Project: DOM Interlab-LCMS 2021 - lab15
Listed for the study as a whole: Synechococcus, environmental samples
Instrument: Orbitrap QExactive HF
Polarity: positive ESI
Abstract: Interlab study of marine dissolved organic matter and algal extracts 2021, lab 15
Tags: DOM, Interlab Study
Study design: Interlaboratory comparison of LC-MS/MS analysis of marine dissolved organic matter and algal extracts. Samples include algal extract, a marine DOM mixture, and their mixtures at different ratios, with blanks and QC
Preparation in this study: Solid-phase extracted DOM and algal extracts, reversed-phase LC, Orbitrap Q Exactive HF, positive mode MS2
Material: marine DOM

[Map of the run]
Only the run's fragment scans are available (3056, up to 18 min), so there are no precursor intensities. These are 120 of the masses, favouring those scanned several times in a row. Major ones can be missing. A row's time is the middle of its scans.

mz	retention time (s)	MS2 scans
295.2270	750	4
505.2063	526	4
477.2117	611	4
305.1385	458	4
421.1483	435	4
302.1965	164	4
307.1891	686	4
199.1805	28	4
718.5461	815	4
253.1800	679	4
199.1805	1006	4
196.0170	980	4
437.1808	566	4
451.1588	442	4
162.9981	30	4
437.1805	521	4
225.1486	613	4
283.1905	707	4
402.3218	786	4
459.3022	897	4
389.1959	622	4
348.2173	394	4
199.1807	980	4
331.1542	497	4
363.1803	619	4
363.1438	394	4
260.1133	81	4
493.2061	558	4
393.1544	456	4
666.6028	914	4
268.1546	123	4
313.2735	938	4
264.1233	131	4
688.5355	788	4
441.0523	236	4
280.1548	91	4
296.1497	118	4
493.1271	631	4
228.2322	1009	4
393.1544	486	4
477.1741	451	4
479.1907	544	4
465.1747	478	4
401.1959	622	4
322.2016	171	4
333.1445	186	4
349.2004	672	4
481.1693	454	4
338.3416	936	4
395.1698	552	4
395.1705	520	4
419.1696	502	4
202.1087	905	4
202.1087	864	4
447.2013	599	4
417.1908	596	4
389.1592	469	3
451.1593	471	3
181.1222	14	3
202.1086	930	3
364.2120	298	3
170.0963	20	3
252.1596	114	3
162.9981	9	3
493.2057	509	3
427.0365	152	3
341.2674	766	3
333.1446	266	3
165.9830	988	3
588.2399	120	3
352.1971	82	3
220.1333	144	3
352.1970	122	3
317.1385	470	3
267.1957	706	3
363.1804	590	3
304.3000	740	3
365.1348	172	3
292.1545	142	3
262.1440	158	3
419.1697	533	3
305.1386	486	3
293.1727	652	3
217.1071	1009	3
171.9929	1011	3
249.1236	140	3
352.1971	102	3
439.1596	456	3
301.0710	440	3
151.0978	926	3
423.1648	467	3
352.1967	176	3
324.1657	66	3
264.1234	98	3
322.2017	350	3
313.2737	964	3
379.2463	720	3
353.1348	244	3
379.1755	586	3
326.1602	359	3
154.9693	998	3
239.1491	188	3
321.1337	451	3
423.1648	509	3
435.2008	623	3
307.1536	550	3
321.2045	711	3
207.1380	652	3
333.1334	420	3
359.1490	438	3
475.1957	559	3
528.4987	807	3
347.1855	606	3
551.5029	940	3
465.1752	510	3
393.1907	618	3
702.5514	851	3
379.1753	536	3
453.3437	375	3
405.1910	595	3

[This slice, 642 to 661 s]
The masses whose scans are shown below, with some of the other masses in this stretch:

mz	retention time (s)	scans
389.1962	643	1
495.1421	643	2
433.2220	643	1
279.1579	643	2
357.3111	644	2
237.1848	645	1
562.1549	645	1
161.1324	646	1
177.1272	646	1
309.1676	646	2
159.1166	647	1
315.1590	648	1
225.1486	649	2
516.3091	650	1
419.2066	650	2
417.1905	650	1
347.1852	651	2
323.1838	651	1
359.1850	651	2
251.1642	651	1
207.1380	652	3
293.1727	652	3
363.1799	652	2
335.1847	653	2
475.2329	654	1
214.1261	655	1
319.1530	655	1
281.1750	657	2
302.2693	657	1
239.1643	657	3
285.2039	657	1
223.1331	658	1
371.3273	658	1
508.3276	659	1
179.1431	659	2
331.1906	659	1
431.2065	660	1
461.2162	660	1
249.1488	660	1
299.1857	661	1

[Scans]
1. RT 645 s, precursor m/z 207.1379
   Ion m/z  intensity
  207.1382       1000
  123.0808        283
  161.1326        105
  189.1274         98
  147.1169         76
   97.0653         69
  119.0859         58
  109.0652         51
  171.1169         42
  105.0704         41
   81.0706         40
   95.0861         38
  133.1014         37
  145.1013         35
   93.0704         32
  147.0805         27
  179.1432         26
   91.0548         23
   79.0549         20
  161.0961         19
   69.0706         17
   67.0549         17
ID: Assigned ions: 161.1326 C12H17+, 123.0808 C8H11O+. Composition C13H19O2+; not identified further. Estimated probability 1.00.

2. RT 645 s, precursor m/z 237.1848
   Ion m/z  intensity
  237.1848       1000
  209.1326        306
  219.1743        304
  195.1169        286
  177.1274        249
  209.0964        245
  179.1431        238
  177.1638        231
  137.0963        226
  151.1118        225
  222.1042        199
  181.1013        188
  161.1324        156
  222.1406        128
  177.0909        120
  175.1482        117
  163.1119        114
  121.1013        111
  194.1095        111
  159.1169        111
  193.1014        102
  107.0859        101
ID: Precursor loses H2O to 219.1743, C2H4O2 to 177.1638. Peaks explained: 219.1743 C15H23O+, 179.1431 C12H19O+, 177.1274 C12H17O+. Ion C15H25O2+, likely [M+H]+ of C15H24O2; structure open. Estimated probability 0.96.

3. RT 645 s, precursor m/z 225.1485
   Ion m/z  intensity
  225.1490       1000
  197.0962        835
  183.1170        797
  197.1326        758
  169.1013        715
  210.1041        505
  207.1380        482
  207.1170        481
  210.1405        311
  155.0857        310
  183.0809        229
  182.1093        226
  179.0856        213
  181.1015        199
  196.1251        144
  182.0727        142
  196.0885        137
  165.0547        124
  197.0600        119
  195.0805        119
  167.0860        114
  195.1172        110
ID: Precursor loses H2O to 207.1380. Peaks explained: 207.1380 C13H19O2+, 155.0857 C12H11+. Ion C13H21O3+, likely [M+H]+ of C13H20O3; structure open.

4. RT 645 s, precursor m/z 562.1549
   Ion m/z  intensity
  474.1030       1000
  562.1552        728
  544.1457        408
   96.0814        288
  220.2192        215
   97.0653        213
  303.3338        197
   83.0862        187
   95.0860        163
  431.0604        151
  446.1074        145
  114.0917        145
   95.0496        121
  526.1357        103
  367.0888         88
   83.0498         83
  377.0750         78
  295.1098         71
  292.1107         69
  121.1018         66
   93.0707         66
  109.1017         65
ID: Precursor loses H2O to 544.1457, 2 H2O to 526.1357. By mass alone: 114.0917 C6H12NO+, 97.0653 C6H9O+, 96.0814 C6H10N+, 95.0860 C7H11+, 83.0862 C6H11+. Formula candidates: C19H33NO16P+ 0.27; C24H29NNaO13+ 0.19. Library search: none.

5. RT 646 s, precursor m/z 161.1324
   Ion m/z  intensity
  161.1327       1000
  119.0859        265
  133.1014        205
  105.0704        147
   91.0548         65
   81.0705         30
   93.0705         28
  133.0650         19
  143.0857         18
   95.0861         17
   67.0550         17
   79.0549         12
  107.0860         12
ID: Assigned product ions: 133.1014 C10H13+, 119.0859 C9H11+. Composition C12H17+; not identified further. Estimated probability 0.99.

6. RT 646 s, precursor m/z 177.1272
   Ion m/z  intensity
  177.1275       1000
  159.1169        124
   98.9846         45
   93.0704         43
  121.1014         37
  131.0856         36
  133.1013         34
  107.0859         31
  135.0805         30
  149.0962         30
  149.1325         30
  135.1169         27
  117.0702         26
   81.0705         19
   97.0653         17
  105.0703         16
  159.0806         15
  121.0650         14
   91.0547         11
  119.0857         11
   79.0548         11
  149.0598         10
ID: Peaks explained: 159.1169 C12H15+, 93.0704 C7H9+. Composition C12H17O+; not identified further. Estimated probability 1.00.

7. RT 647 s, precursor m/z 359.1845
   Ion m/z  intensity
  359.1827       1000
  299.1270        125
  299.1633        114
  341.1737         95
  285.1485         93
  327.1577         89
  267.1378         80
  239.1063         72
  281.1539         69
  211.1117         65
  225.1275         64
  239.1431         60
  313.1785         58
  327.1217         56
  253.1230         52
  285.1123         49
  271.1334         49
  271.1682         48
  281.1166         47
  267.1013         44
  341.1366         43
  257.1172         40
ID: Precursor loses C2H4O2 to 299.1633. Formula: undetermined. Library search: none.

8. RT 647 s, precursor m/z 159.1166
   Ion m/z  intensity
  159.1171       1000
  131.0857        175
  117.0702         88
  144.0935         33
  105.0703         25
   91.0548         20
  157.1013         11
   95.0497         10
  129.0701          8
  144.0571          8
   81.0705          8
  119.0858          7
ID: Peaks explained: 131.0857 C10H11+, 117.0702 C9H9+, 105.0703 C8H9+, 91.0548 C7H7+. Composition C12H15+; not identified further. Estimated probability 1.00.

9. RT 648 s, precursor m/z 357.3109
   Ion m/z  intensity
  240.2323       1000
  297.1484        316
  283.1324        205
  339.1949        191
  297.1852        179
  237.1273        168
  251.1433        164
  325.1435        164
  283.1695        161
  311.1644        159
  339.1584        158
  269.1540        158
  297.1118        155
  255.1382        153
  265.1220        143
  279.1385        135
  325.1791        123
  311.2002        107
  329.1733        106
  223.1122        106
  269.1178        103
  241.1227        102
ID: Ion C20H41N2O3+, likely [M+H]+ of C20H40N2O3; structure open.

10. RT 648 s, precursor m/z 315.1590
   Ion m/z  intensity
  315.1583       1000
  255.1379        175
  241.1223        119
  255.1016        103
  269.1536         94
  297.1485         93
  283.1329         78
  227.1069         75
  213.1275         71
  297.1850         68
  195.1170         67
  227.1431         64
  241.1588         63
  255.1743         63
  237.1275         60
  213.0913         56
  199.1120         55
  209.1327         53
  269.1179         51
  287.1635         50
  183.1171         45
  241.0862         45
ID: Assigned product ions: 255.1379 C17H19O2+, 255.1016 C16H15O3+, 241.1223 C16H17O2+. Composition C19H23O4+; not identified further. Estimated probability 1.00.

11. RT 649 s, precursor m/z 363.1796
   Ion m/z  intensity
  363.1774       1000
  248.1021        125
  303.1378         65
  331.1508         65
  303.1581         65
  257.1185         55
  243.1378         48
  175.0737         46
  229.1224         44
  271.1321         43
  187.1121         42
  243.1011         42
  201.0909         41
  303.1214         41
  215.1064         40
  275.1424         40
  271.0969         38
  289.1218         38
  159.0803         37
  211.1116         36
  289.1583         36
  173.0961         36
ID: Formula: undetermined. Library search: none.

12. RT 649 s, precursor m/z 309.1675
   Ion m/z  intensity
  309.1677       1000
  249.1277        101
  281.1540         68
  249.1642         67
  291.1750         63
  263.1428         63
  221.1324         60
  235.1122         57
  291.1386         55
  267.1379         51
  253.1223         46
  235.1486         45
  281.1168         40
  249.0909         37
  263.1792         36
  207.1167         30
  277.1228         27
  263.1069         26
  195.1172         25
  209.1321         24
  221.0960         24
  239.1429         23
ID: Reads as calcium adduct ion (CaC15H29N2S+). Estimated probability 0.59.

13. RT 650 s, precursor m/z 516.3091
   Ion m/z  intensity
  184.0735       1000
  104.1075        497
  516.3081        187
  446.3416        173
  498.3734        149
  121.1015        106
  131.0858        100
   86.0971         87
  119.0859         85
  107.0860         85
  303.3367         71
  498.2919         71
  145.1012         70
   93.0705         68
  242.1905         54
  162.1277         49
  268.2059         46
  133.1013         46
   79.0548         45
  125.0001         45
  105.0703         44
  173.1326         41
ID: Level 3: LPC 18:4 | C26H46NO7P | [M+H]+.

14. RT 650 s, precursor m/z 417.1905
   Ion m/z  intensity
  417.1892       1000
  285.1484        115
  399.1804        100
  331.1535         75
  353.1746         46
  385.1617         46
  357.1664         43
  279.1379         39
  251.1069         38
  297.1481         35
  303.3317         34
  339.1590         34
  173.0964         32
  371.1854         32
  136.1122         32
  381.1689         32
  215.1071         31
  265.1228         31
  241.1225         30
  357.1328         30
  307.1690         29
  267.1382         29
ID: Precursor loses H2O to 399.1804, CH2O2 to 371.1854, CH2O2 + H2O to 353.1746, C5H8O4 to 285.1484. By mass alone: 136.1122 C9H14N+. Formula: undetermined. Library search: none.

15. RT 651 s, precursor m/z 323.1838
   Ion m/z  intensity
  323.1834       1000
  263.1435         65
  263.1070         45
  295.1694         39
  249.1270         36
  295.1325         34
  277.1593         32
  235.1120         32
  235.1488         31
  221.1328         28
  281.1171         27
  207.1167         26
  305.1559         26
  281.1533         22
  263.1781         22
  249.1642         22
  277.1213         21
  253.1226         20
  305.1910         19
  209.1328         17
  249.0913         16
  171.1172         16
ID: Reads as calcium adduct ion (CaC16H31N2S+). Estimated probability 0.54.

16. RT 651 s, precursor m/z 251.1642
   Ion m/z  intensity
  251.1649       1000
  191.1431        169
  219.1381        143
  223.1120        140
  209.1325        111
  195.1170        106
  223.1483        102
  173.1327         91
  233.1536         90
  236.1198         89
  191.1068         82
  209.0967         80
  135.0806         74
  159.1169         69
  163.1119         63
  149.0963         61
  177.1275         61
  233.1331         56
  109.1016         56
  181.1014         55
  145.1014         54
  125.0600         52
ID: Precursor loses H2O to 233.1536, CH4O to 219.1381, C2H4O2 to 191.1431. Assigned product ions: 233.1536 C15H21O2+, 219.1381 C14H19O2+, 191.1431 C13H19O+, 191.1068 C12H15O2+, 173.1327 C13H17+, 135.0806 C9H11O+. Ion C15H23O3+, likely [M+H]+ of C15H22O3; structure open. Estimated probability 0.88.

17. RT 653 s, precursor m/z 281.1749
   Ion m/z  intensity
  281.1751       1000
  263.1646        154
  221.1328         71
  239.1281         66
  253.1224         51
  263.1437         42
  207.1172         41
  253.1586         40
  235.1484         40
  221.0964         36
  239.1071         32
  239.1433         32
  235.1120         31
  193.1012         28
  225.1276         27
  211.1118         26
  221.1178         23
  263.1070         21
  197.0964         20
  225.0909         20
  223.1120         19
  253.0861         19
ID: Precursor loses H2O to 263.1646, C3H6 to 239.1281. Peaks explained: 263.1646 C16H23O3+, 239.1281 C13H19O4+, 221.1178 C13H17O3+, 211.1118 C15H15O+, 197.0964 C14H13O+, 193.1012 C15H13+. Composition C16H25O4+; not identified further.

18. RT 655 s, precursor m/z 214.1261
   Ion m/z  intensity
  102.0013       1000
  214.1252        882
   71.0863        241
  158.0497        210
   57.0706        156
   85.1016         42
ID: Formula candidates: C11H20NOS+ 0.85. If C11H20NOS+: fragment formulas: 102.0013 C3H4NOS+, 71.0863 C5H11+, 57.0706 C4H9+. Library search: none.

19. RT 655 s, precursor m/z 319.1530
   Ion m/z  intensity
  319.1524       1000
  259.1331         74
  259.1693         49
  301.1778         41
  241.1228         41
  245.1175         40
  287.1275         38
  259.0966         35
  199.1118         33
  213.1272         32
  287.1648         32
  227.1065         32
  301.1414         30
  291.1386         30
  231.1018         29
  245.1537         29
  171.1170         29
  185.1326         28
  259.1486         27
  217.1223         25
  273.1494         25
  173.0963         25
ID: Precursor loses CH4O to 287.1275, CH2O2 to 273.1494, C2H4O2 to 259.1331, C2H2O3 to 245.1537. By mass alone: 171.1170 C13H15+. Formula: undetermined. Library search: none.

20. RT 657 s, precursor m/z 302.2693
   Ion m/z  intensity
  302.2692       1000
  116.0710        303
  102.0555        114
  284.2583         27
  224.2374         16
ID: Fragment formulas: 284.2583 C17H34NO2+, 224.2374 C15H30N+, 116.0710 C5H10NO2+, 102.0555 C4H8NO2+. Likely CCCCCCCCCCCCCNC(C(=O)O)C(C)O or a close isomer (C17H35NO3, [M+H]+). Estimated probability 0.73.

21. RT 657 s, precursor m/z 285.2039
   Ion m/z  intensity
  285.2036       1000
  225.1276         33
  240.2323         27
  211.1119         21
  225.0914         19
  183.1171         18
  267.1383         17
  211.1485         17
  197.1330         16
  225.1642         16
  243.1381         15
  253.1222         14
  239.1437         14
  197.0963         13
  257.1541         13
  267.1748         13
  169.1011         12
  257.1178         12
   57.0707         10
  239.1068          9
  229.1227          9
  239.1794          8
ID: By mass alone: 57.0707 C4H9+. Formula: undetermined. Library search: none.

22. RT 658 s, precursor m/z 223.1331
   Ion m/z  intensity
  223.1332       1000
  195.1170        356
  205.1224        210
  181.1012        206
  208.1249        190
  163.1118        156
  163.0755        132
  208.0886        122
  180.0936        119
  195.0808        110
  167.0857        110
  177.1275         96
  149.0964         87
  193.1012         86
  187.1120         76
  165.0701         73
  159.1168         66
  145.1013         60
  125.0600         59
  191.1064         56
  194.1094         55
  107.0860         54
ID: Precursor loses H2O to 205.1224, 2 H2O to 187.1120, CH2O2 to 177.1275, C2H4O2 to 163.1118. Fragments: 205.1224 C13H17O2+, 163.1118 C11H15O+, 163.0755 C10H11O2+. Ion C13H19O3+, likely [M+H]+ of C13H18O3; structure open.

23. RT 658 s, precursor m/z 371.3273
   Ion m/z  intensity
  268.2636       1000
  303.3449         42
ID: Ion formula probably C21H43N2O3+. A better scan would help confirm this. Estimated probability 0.80.

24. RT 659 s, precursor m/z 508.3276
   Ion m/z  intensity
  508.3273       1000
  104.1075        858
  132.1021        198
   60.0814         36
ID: Peaks explained: 132.1021 C6H14NO2+, 104.1075 C5H14NO+, 60.0814 C3H10N+. [M+H]+ of C28H45NO7; a weak lead is CCC=CCC=CCC=CCC=CCC=CCC(=O)OCC(O)COC(OCC[N+](C)(C)C)C(=O)[O-] or something close to it. Estimated probability 0.69.

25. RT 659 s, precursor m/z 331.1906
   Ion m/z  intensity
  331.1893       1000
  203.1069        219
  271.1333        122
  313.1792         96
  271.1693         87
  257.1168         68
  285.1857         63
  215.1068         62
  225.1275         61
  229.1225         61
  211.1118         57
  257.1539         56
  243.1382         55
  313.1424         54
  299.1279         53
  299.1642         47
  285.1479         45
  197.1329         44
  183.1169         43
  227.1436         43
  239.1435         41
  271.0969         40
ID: Precursor loses CH4O to 299.1642, CH2O2 to 285.1857, C2H4O2 to 271.1693. Formula: undetermined. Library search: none.

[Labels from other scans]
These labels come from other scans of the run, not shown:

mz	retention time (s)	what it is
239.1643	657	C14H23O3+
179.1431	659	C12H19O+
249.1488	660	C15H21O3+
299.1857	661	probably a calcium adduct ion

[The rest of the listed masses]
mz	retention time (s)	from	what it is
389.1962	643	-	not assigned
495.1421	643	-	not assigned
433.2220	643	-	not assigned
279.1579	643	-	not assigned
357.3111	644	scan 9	probably C20H40N2O3 [M+H]+
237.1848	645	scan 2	probably C15H24O2 [M+H]+
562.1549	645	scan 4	not assigned
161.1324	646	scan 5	C12H17+
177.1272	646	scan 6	C12H17O+
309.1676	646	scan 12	probably a calcium adduct ion
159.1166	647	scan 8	C12H15+
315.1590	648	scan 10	C19H23O4+
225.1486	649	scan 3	probably C13H20O3 [M+H]+
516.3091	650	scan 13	LPC 18:4, C26H46NO7P [M+H]+
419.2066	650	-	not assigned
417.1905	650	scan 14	not assigned
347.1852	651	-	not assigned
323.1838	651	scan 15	probably a calcium adduct ion
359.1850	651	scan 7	not assigned
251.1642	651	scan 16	probably C15H22O3 [M+H]+
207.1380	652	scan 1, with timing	probably [M+H-H2O]+ of the molecule that gives 225.1486 (C13H20O3)
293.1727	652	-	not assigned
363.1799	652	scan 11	not assigned
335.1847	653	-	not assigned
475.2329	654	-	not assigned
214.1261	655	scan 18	not assigned
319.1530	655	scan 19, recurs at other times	not assigned (perhaps background, or a peak's tail)
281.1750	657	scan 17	probably C16H25O4+
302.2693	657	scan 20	likely CCCCCCCCCCCCCNC(C(=O)O)C(C)O or an isomer, C17H35NO3 [M+H]+
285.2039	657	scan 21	not assigned
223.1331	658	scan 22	probably C13H18O3 [M+H]+
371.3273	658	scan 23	tentatively C21H43N2O3+
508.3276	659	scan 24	tentatively CCC=CCC=CCC=CCC=CCC=CCC(=O)OCC(O)COC(OCC[N+](C)(C)C)C(=O)[O-] or an isomer, C28H45NO7 [M+H]+
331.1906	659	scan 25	not assigned
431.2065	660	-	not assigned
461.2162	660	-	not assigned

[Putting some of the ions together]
- At 649 s, 2 masses probably come from one molecule, C13H20O3: 225.1486 [M+H]+ and 207.1380 [M+H-H2O]+.